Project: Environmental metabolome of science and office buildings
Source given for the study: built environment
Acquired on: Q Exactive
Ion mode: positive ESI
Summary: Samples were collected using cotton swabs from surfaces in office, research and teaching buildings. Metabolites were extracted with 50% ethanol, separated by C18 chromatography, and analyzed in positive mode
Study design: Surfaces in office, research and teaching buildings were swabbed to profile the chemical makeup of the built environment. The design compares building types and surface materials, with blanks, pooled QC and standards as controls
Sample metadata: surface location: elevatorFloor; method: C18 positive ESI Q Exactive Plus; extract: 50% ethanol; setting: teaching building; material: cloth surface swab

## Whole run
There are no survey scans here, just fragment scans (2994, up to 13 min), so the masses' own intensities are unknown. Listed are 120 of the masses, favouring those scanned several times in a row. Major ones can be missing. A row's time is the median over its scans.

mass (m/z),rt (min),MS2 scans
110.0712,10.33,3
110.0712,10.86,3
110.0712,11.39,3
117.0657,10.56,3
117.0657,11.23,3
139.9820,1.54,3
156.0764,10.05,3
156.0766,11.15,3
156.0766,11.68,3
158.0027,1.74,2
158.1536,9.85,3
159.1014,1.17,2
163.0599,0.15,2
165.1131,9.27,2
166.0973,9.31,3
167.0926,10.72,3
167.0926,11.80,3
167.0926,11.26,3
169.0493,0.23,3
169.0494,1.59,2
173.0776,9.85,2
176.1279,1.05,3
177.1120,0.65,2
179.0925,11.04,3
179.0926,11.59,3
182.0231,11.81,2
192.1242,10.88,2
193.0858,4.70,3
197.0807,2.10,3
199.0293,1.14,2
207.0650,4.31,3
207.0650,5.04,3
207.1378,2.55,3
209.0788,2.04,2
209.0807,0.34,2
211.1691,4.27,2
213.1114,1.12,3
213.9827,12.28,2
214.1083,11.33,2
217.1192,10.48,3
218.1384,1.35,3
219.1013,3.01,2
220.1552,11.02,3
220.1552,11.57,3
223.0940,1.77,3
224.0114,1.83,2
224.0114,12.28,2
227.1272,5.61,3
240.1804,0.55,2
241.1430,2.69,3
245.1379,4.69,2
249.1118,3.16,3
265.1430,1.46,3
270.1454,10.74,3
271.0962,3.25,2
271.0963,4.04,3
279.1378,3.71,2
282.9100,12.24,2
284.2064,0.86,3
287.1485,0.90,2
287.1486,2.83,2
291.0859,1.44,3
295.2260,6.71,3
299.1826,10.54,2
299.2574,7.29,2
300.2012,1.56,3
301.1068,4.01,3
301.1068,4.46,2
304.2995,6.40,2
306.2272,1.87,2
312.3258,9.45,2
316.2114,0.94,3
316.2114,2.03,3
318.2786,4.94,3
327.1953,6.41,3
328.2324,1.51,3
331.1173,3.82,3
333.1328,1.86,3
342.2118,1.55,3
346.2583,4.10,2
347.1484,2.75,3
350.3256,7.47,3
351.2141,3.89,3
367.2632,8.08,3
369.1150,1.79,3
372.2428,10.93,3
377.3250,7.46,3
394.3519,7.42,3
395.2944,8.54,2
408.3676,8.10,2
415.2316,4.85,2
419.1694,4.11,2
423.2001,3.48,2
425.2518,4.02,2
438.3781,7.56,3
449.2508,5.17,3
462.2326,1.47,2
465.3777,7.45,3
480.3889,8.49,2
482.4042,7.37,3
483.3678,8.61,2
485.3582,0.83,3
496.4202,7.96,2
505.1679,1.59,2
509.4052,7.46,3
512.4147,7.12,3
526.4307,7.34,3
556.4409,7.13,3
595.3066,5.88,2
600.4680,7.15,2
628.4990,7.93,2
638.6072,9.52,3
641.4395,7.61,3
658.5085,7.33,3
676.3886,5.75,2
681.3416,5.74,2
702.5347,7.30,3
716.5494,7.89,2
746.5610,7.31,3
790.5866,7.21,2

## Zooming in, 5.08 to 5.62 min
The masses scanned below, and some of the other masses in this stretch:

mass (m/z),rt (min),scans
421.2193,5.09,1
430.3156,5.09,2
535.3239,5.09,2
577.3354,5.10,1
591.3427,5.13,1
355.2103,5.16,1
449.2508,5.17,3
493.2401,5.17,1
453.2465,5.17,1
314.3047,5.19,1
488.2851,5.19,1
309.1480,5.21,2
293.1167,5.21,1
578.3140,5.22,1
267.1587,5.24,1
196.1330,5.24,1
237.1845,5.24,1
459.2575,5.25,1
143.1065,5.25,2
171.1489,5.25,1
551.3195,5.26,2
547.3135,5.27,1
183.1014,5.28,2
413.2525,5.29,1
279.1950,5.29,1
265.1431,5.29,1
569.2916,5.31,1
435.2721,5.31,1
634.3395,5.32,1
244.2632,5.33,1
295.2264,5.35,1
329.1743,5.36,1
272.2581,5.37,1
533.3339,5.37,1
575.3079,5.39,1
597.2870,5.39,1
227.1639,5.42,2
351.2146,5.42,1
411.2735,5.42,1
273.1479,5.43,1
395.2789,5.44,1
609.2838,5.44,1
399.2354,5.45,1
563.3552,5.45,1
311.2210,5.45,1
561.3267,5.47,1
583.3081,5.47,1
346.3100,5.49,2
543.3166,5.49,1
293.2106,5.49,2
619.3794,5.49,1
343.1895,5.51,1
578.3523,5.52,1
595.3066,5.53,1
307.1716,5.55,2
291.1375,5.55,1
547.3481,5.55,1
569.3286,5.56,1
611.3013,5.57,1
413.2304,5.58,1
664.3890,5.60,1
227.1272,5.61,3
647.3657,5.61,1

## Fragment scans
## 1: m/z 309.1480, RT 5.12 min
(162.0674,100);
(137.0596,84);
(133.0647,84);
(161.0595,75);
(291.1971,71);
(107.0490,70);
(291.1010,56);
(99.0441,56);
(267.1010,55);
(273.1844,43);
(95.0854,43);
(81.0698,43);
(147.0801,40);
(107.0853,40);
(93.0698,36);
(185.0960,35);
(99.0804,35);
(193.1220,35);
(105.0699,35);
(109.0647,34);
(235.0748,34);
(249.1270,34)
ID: Tentative composition C20H21O3+. Estimated probability 0.81.
Peaks:
  267.1010: C17H15O3+ (C3H6 lost)
  249.1270: C18H17O+ (C2H4O2 lost)
  235.0748: C16H11O2+ (C4H10O lost)
  193.1220: C12H17O2+
  185.0960: C13H13O+
  162.0674: C10H10O2+•
  161.0595: C10H9O2+
  147.0801: C10H11O+
  137.0596: C8H9O2+
  133.0647: C9H9O+
  109.0647: C7H9O+
  107.0853: C8H11+
  107.0490: C7H7O+
  105.0699: C8H9+
  99.0804: C6H11O+
  99.0441: C5H7O2+
  95.0854: C7H11+
  93.0698: C7H9+
  81.0698: C6H9+

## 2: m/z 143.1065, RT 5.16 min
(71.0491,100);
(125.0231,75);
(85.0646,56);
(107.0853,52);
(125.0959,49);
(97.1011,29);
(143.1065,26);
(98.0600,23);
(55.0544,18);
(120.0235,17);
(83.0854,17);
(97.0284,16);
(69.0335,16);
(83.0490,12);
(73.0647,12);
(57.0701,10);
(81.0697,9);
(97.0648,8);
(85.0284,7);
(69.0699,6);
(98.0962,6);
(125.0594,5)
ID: Composition C8H15O2+; not identified further. Estimated probability 1.00.
Peaks:
  143.1065: C8H15O2+ (precursor)
  125.0959: C8H13O+ (H2O lost)
  107.0853: C8H11+ (2 H2O lost)
  97.1011: C7H13+ (CH2O2 lost)
  97.0648: C6H9O+ (C2H6O lost)
  85.0646: C5H9O+ (C3H6O lost)
  85.0284: C4H5O2+ (C4H10 lost)
  83.0854: C6H11+ (C2H4O2 lost)
  83.0490: C5H7O+ (C3H8O lost)
  81.0697: C6H9+ (C2H6O2 lost)
  73.0647: C4H9O+ (C4H6O lost)
  71.0491: C4H7O+ (C4H8O lost)
  69.0699: C5H9+ (C3H6O2 lost)
  69.0335: C4H5O+ (C4H10O lost)
  57.0701: C4H9+ (C4H6O2 lost)
  55.0544: C4H7+ (C4H8O2 lost)

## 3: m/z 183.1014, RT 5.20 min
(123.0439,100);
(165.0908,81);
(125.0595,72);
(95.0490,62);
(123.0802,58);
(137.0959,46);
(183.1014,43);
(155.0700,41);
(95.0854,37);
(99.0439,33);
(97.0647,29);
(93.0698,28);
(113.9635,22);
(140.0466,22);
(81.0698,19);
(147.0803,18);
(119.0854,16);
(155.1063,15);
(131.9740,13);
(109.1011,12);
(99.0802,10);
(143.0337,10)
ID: Composition C10H15O3+; not identified further. Estimated probability 1.00.
Peaks:
  183.1014: C10H15O3+ (precursor)
  165.0908: C10H13O2+ (H2O lost)
  155.1063: C9H15O2+ (CO lost)
  155.0700: C8H11O3+ (C2H4 lost)
  147.0803: C10H11O+ (2 H2O lost)
  140.0466: C7H8O3+•
  137.0959: C9H13O+ (CH2O2 lost)
  125.0595: C7H9O2+ (C3H6O lost)
  123.0802: C8H11O+ (C2H4O2 lost)
  123.0439: C7H7O2+ (C3H8O lost)
  119.0854: C9H11+ (CH2O2 + H2O lost)
  109.1011: C8H13+ (C2H2O3 lost)
  99.0802: C6H11O+ (C4H4O2 lost)
  99.0439: C5H7O2+ (C5H8O lost)
  97.0647: C6H9O+ (C4H6O2 lost)
  95.0854: C7H11+ (C3H4O3 lost)
  95.0490: C6H7O+ (C4H8O2 lost)
  93.0698: C7H9+ (C3H6O3 lost)
  81.0698: C6H9+

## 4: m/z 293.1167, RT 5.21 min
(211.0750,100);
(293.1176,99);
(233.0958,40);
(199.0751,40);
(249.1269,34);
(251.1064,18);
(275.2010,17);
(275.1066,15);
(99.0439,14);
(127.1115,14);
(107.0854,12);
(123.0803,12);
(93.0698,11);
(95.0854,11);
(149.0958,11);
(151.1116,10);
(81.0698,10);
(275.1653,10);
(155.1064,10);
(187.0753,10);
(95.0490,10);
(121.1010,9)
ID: Composition C19H17O3+; not identified further. Estimated probability 0.99.
Peaks:
  293.1176: C19H17O3+ (precursor)
  275.1066: C19H15O2+ (H2O lost)
  251.1064: C17H15O2+ (C2H2O lost)
  249.1269: C18H17O+ (CO2 lost)
  233.0958: C17H13O+ (C2H4O2 lost)
  211.0750: C14H11O2+ (C5H6O lost)
  199.0751: C13H11O2+ (C6H6O lost)
  187.0753: C12H11O2+
  123.0803: C8H11O+
  107.0854: C8H11+
  99.0439: C5H7O2+
  95.0854: C7H11+
  95.0490: C6H7O+
  93.0698: C7H9+
  81.0698: C6H9+

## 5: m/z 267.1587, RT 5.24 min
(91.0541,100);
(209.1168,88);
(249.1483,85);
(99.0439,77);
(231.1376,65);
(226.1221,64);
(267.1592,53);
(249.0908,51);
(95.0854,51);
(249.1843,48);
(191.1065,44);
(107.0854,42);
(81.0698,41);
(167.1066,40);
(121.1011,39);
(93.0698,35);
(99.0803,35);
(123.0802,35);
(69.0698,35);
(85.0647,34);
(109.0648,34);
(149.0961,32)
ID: Composition C15H23O4+; not identified further. Estimated probability 1.00.
Peaks:
  267.1592: C15H23O4+ (precursor)
  249.1483: C15H21O3+ (H2O lost)
  231.1376: C15H19O2+ (2 H2O lost)
  209.1168: C12H17O3+ (C3H6O lost)
  191.1065: C12H15O2+ (C3H8O2 lost)
  167.1066: C10H15O2+
  149.0961: C10H13O+
  123.0802: C8H11O+
  121.1011: C9H13+
  109.0648: C7H9O+
  107.0854: C8H11+
  99.0803: C6H11O+
  99.0439: C5H7O2+
  95.0854: C7H11+
  93.0698: C7H9+
  91.0541: C7H7+
  85.0647: C5H9O+
  81.0698: C6H9+
  69.0698: C5H9+

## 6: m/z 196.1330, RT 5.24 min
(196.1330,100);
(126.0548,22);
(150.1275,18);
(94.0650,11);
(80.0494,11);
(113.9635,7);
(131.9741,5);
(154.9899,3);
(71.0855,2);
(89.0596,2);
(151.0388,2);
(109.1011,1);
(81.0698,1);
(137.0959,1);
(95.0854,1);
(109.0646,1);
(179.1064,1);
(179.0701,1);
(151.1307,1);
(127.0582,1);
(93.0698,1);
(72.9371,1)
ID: Composition C11H18NO2+; not identified further. Estimated probability 0.99.
Peaks:
  196.1330: C11H18NO2+ (precursor)
  179.1064: C11H15O2+ (NH3 lost)
  150.1275: C10H16N+ (CH2O2 lost)
  137.0959: C9H13O+ (C2H5NO lost)
  126.0548: C6H8NO2+ (C5H10 lost)
  109.1011: C8H13+ (C3H5NO2 lost)
  109.0646: C7H9O+ (C4H9NO lost)
  95.0854: C7H11+
  94.0650: C6H8N+
  93.0698: C7H9+
  81.0698: C6H9+
  80.0494: C5H6N+
  71.0855: C5H11+

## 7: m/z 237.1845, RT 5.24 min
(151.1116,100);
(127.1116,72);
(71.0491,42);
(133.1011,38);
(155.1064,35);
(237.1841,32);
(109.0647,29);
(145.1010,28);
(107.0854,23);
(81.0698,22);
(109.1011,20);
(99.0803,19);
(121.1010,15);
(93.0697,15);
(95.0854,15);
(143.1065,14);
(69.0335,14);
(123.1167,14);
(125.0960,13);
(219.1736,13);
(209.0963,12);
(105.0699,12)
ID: Composition C15H25O2+; not identified further. Estimated probability 1.00.
Peaks:
  237.1841: C15H25O2+ (precursor)
  219.1736: C15H23O+ (H2O lost)
  155.1064: C9H15O2+ (C6H10 lost)
  151.1116: C10H15O+ (C5H10O lost)
  143.1065: C8H15O2+ (C7H10 lost)
  133.1011: C10H13+
  127.1116: C8H15O+
  125.0960: C8H13O+
  123.1167: C9H15+
  121.1010: C9H13+
  109.1011: C8H13+
  109.0647: C7H9O+
  107.0854: C8H11+
  105.0699: C8H9+
  99.0803: C6H11O+
  95.0854: C7H11+
  93.0697: C7H9+
  81.0698: C6H9+
  71.0491: C4H7O+
  69.0335: C4H5O+

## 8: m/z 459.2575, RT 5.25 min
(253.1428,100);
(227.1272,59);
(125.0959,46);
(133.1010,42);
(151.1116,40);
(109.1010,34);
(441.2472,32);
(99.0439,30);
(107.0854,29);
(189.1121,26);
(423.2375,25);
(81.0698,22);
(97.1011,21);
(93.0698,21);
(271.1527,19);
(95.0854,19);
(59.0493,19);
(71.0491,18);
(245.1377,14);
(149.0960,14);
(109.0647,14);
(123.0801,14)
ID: Composition C23H39O9+; not identified further. Estimated probability 0.96.
Peaks:
  441.2472: C23H37O8+ (H2O lost)
  423.2375: C23H35O7+ (2 H2O lost)
  271.1527: C14H23O5+
  253.1428: C14H21O4+
  245.1377: C12H21O5+
  227.1272: C12H19O4+
  189.1121: C9H17O4+
  151.1116: C10H15O+
  149.0960: C10H13O+
  133.1010: C10H13+
  125.0959: C8H13O+
  123.0801: C8H11O+
  109.1010: C8H13+
  109.0647: C7H9O+
  107.0854: C8H11+
  99.0439: C5H7O2+
  97.1011: C7H13+
  95.0854: C7H11+
  93.0698: C7H9+
  81.0698: C6H9+
  71.0491: C4H7O+
  59.0493: C3H7O+

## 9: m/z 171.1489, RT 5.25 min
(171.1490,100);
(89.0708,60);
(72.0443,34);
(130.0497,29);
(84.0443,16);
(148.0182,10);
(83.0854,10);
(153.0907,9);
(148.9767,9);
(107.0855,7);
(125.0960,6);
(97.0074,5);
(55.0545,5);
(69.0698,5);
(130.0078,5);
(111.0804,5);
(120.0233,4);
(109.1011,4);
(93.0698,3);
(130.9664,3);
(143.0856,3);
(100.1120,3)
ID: Ion C9H19N2O+, likely [M+H]+ of C9H18N2O; structure open. Estimated probability 0.91.
Ranked candidates for C9H18N2O [M+H]+:
  3-Cyclohexyl-1,1-dimethylurea, CN(C)C(=O)NC1CCCCC1: 0.14
  other: 0.86
Peaks:
  171.1490: C9H19N2O+ (precursor)
  125.0960: C8H13O+ (CH6N2 lost)
  111.0804: C7H11O+ (C2H8N2 lost)
  109.1011: C8H13+ (CH6N2O lost)
  107.0855: C8H11+
  100.1120: C6H14N+ (C3H5NO lost)
  93.0698: C7H9+
  89.0708: C3H9N2O+ (C6H10 lost)
  84.0443: C4H6NO+ (C5H13N lost)
  83.0854: C6H11+ (C3H8N2O lost)
  72.0443: C3H6NO+ (C6H13N lost)
  69.0698: C5H9+
  55.0545: C4H7+

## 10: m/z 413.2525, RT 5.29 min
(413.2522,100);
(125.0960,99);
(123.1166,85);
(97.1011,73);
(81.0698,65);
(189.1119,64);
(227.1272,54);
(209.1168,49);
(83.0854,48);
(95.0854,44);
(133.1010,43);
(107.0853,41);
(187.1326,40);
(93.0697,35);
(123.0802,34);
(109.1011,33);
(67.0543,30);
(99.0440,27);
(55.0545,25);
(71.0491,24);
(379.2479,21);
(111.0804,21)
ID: Tentative composition C22H37O7+. Estimated probability 0.64.
Peaks:
  413.2522: C22H37O7+ (precursor)
  227.1272: C12H19O4+
  209.1168: C12H17O3+
  189.1119: C9H17O4+
  187.1326: C10H19O3+
  133.1010: C10H13+
  125.0960: C8H13O+
  123.1166: C9H15+
  123.0802: C8H11O+
  111.0804: C7H11O+
  109.1011: C8H13+
  107.0853: C8H11+
  99.0440: C5H7O2+
  97.1011: C7H13+
  95.0854: C7H11+
  93.0697: C7H9+
  83.0854: C6H11+
  81.0698: C6H9+
  71.0491: C4H7O+
  67.0543: C5H7+
  55.0545: C4H7+

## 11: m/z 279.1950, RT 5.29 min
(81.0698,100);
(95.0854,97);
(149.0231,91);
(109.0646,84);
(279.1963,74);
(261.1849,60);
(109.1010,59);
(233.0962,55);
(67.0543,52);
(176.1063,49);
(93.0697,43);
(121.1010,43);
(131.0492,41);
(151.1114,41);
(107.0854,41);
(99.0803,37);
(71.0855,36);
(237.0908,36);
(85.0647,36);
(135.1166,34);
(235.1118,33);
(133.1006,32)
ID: Composition C17H27O3+; not identified further. Estimated probability 1.00.
Peaks:
  279.1963: C17H27O3+ (precursor)
  261.1849: C17H25O2+ (H2O lost)
  151.1114: C10H15O+
  135.1166: C10H15+
  133.1006: C10H13+
  131.0492: C9H7O+
  121.1010: C9H13+
  109.1010: C8H13+
  109.0646: C7H9O+
  107.0854: C8H11+
  99.0803: C6H11O+
  95.0854: C7H11+
  93.0697: C7H9+
  85.0647: C5H9O+
  81.0698: C6H9+
  71.0855: C5H11+
  67.0543: C5H7+

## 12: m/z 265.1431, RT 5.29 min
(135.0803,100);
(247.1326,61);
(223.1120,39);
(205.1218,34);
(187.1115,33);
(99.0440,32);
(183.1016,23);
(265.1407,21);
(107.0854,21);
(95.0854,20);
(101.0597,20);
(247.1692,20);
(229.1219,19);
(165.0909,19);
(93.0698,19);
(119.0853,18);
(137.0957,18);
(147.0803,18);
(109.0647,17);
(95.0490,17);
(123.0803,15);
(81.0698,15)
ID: Composition C15H21O4+; not identified further. Estimated probability 1.00.
Peaks:
  265.1407: C15H21O4+ (precursor)
  247.1326: C15H19O3+ (H2O lost)
  229.1219: C15H17O2+ (2 H2O lost)
  205.1218: C13H17O2+ (C2H4O2 lost)
  187.1115: C13H15O+ (C2H6O3 lost)
  183.1016: C10H15O3+ (C5H6O lost)
  165.0909: C10H13O2+
  147.0803: C10H11O+
  137.0957: C9H13O+
  135.0803: C9H11O+
  123.0803: C8H11O+
  119.0853: C9H11+
  109.0647: C7H9O+
  107.0854: C8H11+
  101.0597: C5H9O2+
  99.0440: C5H7O2+
  95.0854: C7H11+
  95.0490: C6H7O+
  93.0698: C7H9+
  81.0698: C6H9+

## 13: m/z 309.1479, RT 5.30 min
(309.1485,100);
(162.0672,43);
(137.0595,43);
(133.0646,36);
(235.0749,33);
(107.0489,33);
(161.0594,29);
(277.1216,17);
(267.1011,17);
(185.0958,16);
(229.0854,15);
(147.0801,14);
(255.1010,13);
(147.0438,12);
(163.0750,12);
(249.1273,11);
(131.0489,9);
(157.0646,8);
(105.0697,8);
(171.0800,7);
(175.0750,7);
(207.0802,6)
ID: Composition C20H21O3+; not identified further. Estimated probability 0.98.
Peaks:
  309.1485: C20H21O3+ (precursor)
  277.1216: C19H17O2+ (CH4O lost)
  267.1011: C17H15O3+ (C3H6 lost)
  255.1010: C16H15O3+ (C4H6 lost)
  249.1273: C18H17O+ (C2H4O2 lost)
  235.0749: C16H11O2+ (C4H10O lost)
  229.0854: C14H13O3+ (C6H8 lost)
  207.0802: C15H11O+
  185.0958: C13H13O+
  175.0750: C11H11O2+
  171.0800: C12H11O+
  163.0750: C10H11O2+
  162.0672: C10H10O2+•
  161.0594: C10H9O2+
  157.0646: C11H9O+
  147.0801: C10H11O+
  147.0438: C9H7O2+
  137.0595: C8H9O2+
  133.0646: C9H9O+
  131.0489: C9H7O+
  107.0489: C7H7O+
  105.0697: C8H9+

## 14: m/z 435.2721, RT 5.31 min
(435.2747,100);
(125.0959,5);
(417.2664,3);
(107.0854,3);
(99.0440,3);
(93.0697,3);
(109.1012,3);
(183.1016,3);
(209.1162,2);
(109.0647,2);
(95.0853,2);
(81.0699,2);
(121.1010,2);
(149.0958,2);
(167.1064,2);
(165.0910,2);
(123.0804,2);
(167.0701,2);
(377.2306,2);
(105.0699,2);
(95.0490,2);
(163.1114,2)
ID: Composition C25H39O6+; not identified further. Estimated probability 0.99.
Peaks:
  435.2747: C25H39O6+ (precursor)
  377.2306: C22H33O5+ (C3H6O lost)
  209.1162: C12H17O3+
  183.1016: C10H15O3+
  167.1064: C10H15O2+
  167.0701: C9H11O3+
  165.0910: C10H13O2+
  163.1114: C11H15O+
  149.0958: C10H13O+
  125.0959: C8H13O+
  123.0804: C8H11O+
  121.1010: C9H13+
  109.1012: C8H13+
  109.0647: C7H9O+
  107.0854: C8H11+
  105.0699: C8H9+
  99.0440: C5H7O2+
  95.0853: C7H11+
  95.0490: C6H7O+
  93.0697: C7H9+
  81.0699: C6H9+

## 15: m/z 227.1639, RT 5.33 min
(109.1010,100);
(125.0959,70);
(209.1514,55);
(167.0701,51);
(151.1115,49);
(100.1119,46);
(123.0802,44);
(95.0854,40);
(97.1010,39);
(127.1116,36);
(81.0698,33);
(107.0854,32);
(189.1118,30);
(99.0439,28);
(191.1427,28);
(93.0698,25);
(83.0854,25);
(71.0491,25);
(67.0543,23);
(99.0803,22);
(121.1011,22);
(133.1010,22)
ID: Ion C13H23O3+, likely [M+H]+ of C13H22O3; structure open. Estimated probability 0.91.
Peaks:
  191.1427: C13H19O+ (2 H2O lost)
  151.1115: C10H15O+ (C3H8O2 lost)
  133.1010: C10H13+
  127.1116: C8H15O+
  125.0959: C8H13O+
  123.0802: C8H11O+
  121.1011: C9H13+
  109.1010: C8H13+
  107.0854: C8H11+
  99.0803: C6H11O+
  99.0439: C5H7O2+
  97.1010: C7H13+
  95.0854: C7H11+
  93.0698: C7H9+
  83.0854: C6H11+
  81.0698: C6H9+
  71.0491: C4H7O+
  67.0543: C5H7+

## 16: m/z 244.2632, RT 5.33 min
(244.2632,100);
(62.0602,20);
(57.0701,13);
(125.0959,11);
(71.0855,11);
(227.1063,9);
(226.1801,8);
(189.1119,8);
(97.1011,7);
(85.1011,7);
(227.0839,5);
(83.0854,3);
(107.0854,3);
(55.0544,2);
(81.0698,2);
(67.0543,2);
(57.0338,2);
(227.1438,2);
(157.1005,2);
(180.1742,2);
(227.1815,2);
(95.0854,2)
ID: Ion C15H34NO+, likely [M+H]+ of C15H33NO; structure open. Estimated probability 0.95.
Ranked candidates for C15H33NO [M+H]+:
  2-(tridecan-2-ylamino)ethanol, CCCCCCCCCCCC(C)NCCO: 0.23
  other: 0.77
Peaks:
  244.2632: C15H34NO+ (precursor)
  97.1011: C7H13+
  95.0854: C7H11+
  85.1011: C6H13+
  83.0854: C6H11+
  81.0698: C6H9+
  71.0855: C5H11+
  67.0543: C5H7+
  62.0602: C2H8NO+
  57.0701: C4H9+
  57.0338: C3H5O+
  55.0544: C4H7+

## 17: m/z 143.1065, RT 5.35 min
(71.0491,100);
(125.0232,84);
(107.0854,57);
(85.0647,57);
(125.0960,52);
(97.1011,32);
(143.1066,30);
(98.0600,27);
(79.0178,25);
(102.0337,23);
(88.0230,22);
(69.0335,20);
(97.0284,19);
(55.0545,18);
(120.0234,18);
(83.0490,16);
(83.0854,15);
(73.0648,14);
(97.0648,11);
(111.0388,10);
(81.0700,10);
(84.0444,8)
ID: Composition C8H15O2+; not identified further. Estimated probability 1.00.
Peaks:
  143.1066: C8H15O2+ (precursor)
  125.0960: C8H13O+ (H2O lost)
  107.0854: C8H11+ (2 H2O lost)
  97.1011: C7H13+ (CH2O2 lost)
  97.0648: C6H9O+ (C2H6O lost)
  85.0647: C5H9O+ (C3H6O lost)
  83.0854: C6H11+ (C2H4O2 lost)
  83.0490: C5H7O+ (C3H8O lost)
  81.0700: C6H9+ (C2H6O2 lost)
  73.0648: C4H9O+ (C4H6O lost)
  71.0491: C4H7O+ (C4H8O lost)
  69.0335: C4H5O+ (C4H10O lost)
  55.0545: C4H7+ (C4H8O2 lost)

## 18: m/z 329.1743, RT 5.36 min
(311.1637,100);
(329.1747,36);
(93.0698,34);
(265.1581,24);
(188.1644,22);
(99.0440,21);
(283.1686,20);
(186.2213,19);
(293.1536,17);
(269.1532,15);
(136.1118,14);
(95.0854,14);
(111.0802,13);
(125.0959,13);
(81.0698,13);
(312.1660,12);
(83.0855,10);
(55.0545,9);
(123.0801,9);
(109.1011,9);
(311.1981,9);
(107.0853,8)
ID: Composition C20H25O4+; not identified further. Estimated probability 0.99.
Peaks:
  329.1747: C20H25O4+ (precursor)
  311.1637: C20H23O3+ (H2O lost)
  293.1536: C20H21O2+ (2 H2O lost)
  283.1686: C19H23O2+ (CH2O2 lost)
  269.1532: C18H21O2+ (C2H4O2 lost)
  265.1581: C19H21O+ (CH2O2 + H2O lost)
  125.0959: C8H13O+
  123.0801: C8H11O+
  111.0802: C7H11O+
  109.1011: C8H13+
  107.0853: C8H11+
  99.0440: C5H7O2+
  95.0854: C7H11+
  93.0698: C7H9+
  83.0855: C6H11+
  81.0698: C6H9+
  55.0545: C4H7+

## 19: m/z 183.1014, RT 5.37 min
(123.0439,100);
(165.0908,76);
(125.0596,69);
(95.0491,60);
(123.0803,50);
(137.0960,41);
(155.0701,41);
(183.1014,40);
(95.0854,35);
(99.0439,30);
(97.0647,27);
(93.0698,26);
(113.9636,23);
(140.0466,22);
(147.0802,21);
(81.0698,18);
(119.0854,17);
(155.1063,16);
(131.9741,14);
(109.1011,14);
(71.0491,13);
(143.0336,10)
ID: Composition C10H15O3+; not identified further. Estimated probability 1.00.
Peaks:
  183.1014: C10H15O3+ (precursor)
  165.0908: C10H13O2+ (H2O lost)
  155.1063: C9H15O2+ (CO lost)
  155.0701: C8H11O3+ (C2H4 lost)
  147.0802: C10H11O+ (2 H2O lost)
  140.0466: C7H8O3+•
  137.0960: C9H13O+ (CH2O2 lost)
  125.0596: C7H9O2+ (C3H6O lost)
  123.0803: C8H11O+ (C2H4O2 lost)
  123.0439: C7H7O2+ (C3H8O lost)
  119.0854: C9H11+ (CH2O2 + H2O lost)
  109.1011: C8H13+ (C2H2O3 lost)
  99.0439: C5H7O2+ (C5H8O lost)
  97.0647: C6H9O+ (C4H6O2 lost)
  95.0854: C7H11+ (C3H4O3 lost)
  95.0491: C6H7O+ (C4H8O2 lost)
  93.0698: C7H9+ (C3H6O3 lost)
  81.0698: C6H9+
  71.0491: C4H7O+

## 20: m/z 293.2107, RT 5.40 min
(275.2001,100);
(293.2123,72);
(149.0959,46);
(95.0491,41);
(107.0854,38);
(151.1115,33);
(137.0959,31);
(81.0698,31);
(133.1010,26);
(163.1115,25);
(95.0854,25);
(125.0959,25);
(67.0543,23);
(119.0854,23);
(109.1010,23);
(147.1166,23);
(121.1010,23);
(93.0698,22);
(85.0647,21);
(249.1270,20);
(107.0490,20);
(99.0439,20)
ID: Composition C18H29O3+; not identified further. Estimated probability 1.00. Likely class: Fatty Acyls.
Peaks:
  293.2123: C18H29O3+ (precursor)
  275.2001: C18H27O2+ (H2O lost)
  163.1115: C11H15O+
  151.1115: C10H15O+
  149.0959: C10H13O+
  147.1166: C11H15+
  137.0959: C9H13O+
  133.1010: C10H13+
  125.0959: C8H13O+
  121.1010: C9H13+
  119.0854: C9H11+
  109.1010: C8H13+
  107.0854: C8H11+
  107.0490: C7H7O+
  99.0439: C5H7O2+
  95.0854: C7H11+
  95.0491: C6H7O+
  93.0698: C7H9+
  85.0647: C5H9O+
  81.0698: C6H9+
  67.0543: C5H7+

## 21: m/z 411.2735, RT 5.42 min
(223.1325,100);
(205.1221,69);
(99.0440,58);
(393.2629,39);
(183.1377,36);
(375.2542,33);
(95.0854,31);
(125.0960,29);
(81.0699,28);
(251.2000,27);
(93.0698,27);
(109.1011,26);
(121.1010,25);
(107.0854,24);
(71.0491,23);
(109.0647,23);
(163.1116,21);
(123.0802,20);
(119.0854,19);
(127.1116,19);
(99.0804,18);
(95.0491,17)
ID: Composition C23H39O6+; not identified further. Estimated probability 0.93.
Peaks:
  393.2629: C23H37O5+ (H2O lost)
  251.2000: C16H27O2+
  223.1325: C13H19O3+
  205.1221: C13H17O2+
  183.1377: C11H19O2+
  163.1116: C11H15O+
  127.1116: C8H15O+
  125.0960: C8H13O+
  123.0802: C8H11O+
  121.1010: C9H13+
  119.0854: C9H11+
  109.1011: C8H13+
  109.0647: C7H9O+
  107.0854: C8H11+
  99.0804: C6H11O+
  99.0440: C5H7O2+
  95.0854: C7H11+
  95.0491: C6H7O+
  93.0698: C7H9+
  81.0699: C6H9+
  71.0491: C4H7O+

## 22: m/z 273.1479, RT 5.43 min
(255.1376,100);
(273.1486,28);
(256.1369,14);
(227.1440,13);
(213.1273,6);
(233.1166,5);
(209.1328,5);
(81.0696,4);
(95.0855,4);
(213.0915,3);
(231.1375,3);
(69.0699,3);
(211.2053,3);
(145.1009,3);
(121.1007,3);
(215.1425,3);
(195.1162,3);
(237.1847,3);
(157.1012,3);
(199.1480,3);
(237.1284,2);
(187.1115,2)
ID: Composition C17H21O3+; not identified further. Estimated probability 1.00.
Peaks:
  273.1486: C17H21O3+ (precursor)
  255.1376: C17H19O2+ (H2O lost)
  233.1166: C14H17O3+ (C3H4 lost)
  213.1273: C15H17O+ (C2H4O2 lost)
  209.1328: C16H17+ (CH2O2 + H2O lost)

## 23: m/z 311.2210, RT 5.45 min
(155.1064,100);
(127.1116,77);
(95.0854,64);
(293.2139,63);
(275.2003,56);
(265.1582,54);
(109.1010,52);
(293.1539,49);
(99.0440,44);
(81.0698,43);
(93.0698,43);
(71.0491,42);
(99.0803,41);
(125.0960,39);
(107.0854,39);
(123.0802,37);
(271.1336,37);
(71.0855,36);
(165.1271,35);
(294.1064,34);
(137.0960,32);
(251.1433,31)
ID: Composition C18H31O4+; not identified further. Estimated probability 1.00.
Peaks:
  275.2003: C18H27O2+ (2 H2O lost)
  165.1271: C11H17O+
  155.1064: C9H15O2+
  137.0960: C9H13O+
  127.1116: C8H15O+
  125.0960: C8H13O+
  123.0802: C8H11O+
  109.1010: C8H13+
  107.0854: C8H11+
  99.0803: C6H11O+
  99.0440: C5H7O2+
  95.0854: C7H11+
  93.0698: C7H9+
  81.0698: C6H9+
  71.0855: C5H11+
  71.0491: C4H7O+

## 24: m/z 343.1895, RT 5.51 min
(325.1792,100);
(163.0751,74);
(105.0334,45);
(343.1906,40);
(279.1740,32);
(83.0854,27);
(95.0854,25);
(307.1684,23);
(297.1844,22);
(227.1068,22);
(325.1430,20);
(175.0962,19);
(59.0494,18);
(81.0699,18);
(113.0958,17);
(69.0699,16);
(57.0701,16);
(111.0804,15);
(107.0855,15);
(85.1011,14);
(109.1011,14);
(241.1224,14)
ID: Composition C21H27O4+; not identified further. Estimated probability 1.00.
Peaks:
  343.1906: C21H27O4+ (precursor)
  325.1792: C21H25O3+ (H2O lost)
  307.1684: C21H23O2+ (2 H2O lost)
  297.1844: C20H25O2+ (CH2O2 lost)
  279.1740: C20H23O+ (CH2O2 + H2O lost)
  241.1224: C16H17O2+
  227.1068: C15H15O2+
  175.0962: C8H15O4+
  163.0751: C10H11O2+
  113.0958: C7H13O+
  111.0804: C7H11O+
  109.1011: C8H13+
  107.0855: C8H11+
  105.0334: C7H5O+
  95.0854: C7H11+
  85.1011: C6H13+
  83.0854: C6H11+
  81.0699: C6H9+
  69.0699: C5H9+
  59.0494: C3H7O+
  57.0701: C4H9+

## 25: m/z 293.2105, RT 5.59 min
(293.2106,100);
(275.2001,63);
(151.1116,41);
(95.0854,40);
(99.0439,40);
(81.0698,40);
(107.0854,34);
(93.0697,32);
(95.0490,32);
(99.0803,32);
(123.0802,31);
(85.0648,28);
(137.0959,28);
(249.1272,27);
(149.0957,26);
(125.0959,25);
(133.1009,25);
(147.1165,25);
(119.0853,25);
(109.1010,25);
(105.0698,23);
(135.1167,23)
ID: Composition C18H29O3+; not identified further. Estimated probability 1.00.
Peaks:
  293.2106: C18H29O3+ (precursor)
  275.2001: C18H27O2+ (H2O lost)
  151.1116: C10H15O+
  149.0957: C10H13O+
  147.1165: C11H15+
  137.0959: C9H13O+
  135.1167: C10H15+
  133.1009: C10H13+
  125.0959: C8H13O+
  123.0802: C8H11O+
  119.0853: C9H11+
  109.1010: C8H13+
  107.0854: C8H11+
  105.0698: C8H9+
  99.0803: C6H11O+
  99.0439: C5H7O2+
  95.0854: C7H11+
  95.0490: C6H7O+
  93.0697: C7H9+
  85.0648: C5H9O+
  81.0698: C6H9+

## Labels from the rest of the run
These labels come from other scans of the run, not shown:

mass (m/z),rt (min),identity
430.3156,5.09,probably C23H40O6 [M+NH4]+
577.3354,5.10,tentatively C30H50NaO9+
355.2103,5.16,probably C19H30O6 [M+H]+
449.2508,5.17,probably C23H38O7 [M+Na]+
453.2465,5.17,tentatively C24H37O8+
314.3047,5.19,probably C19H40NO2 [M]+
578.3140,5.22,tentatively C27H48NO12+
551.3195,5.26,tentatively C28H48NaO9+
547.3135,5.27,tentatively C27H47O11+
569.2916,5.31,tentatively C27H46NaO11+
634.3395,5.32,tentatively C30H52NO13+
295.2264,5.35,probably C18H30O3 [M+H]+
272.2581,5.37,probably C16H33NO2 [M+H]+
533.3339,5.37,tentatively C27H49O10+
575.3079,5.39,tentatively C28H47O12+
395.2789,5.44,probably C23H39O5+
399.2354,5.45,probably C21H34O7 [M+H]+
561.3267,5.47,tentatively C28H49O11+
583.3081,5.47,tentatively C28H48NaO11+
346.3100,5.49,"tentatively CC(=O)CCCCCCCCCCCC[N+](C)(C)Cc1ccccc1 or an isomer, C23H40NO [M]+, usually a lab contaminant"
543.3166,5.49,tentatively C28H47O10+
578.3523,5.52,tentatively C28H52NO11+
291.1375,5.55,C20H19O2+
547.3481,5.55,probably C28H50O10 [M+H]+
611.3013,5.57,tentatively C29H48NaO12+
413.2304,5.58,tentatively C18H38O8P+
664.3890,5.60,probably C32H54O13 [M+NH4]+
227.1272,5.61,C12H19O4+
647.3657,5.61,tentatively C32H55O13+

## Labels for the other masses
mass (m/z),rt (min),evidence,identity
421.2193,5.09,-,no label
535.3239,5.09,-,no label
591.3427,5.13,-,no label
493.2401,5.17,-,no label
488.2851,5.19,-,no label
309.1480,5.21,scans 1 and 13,tentatively C20H21O3+
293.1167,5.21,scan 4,C19H17O3+
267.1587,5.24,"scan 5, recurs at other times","C15H23O4+ (perhaps background, or a peak's tail)"
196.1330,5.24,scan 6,C11H18NO2+
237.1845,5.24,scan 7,C15H25O2+
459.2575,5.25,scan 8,C23H39O9+
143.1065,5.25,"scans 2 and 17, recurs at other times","C8H15O2+ (perhaps background, or a peak's tail)"
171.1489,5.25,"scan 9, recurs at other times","probably C9H18N2O [M+H]+ (perhaps background, or a peak's tail)"
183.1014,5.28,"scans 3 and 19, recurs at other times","C10H15O3+ (perhaps background, or a peak's tail)"
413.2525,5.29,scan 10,tentatively C22H37O7+
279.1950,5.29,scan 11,C17H27O3+
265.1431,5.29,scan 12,C15H21O4+
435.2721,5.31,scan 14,C25H39O6+
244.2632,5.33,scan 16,probably C15H33NO [M+H]+
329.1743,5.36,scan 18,C20H25O4+
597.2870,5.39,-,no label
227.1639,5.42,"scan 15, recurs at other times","probably C13H22O3 [M+H]+ (perhaps background, or a peak's tail)"
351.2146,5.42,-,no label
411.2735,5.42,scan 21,C23H39O6+
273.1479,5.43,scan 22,C17H21O3+
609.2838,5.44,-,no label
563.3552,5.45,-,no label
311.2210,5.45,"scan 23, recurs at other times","C18H31O4+ (perhaps background, or a peak's tail)"
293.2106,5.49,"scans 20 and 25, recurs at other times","C18H29O3+ (perhaps background, or a peak's tail)"
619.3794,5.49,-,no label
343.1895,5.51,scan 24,C21H27O4+
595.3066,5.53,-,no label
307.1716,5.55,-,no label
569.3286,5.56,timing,probably [M+Na]+ of the molecule that gives 547.3481 (C28H50O10)

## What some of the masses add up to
- At 5.55 min, 2 masses probably come from one molecule, C28H50O10: 547.3481 [M+H]+ and 569.3286 [M+Na]+.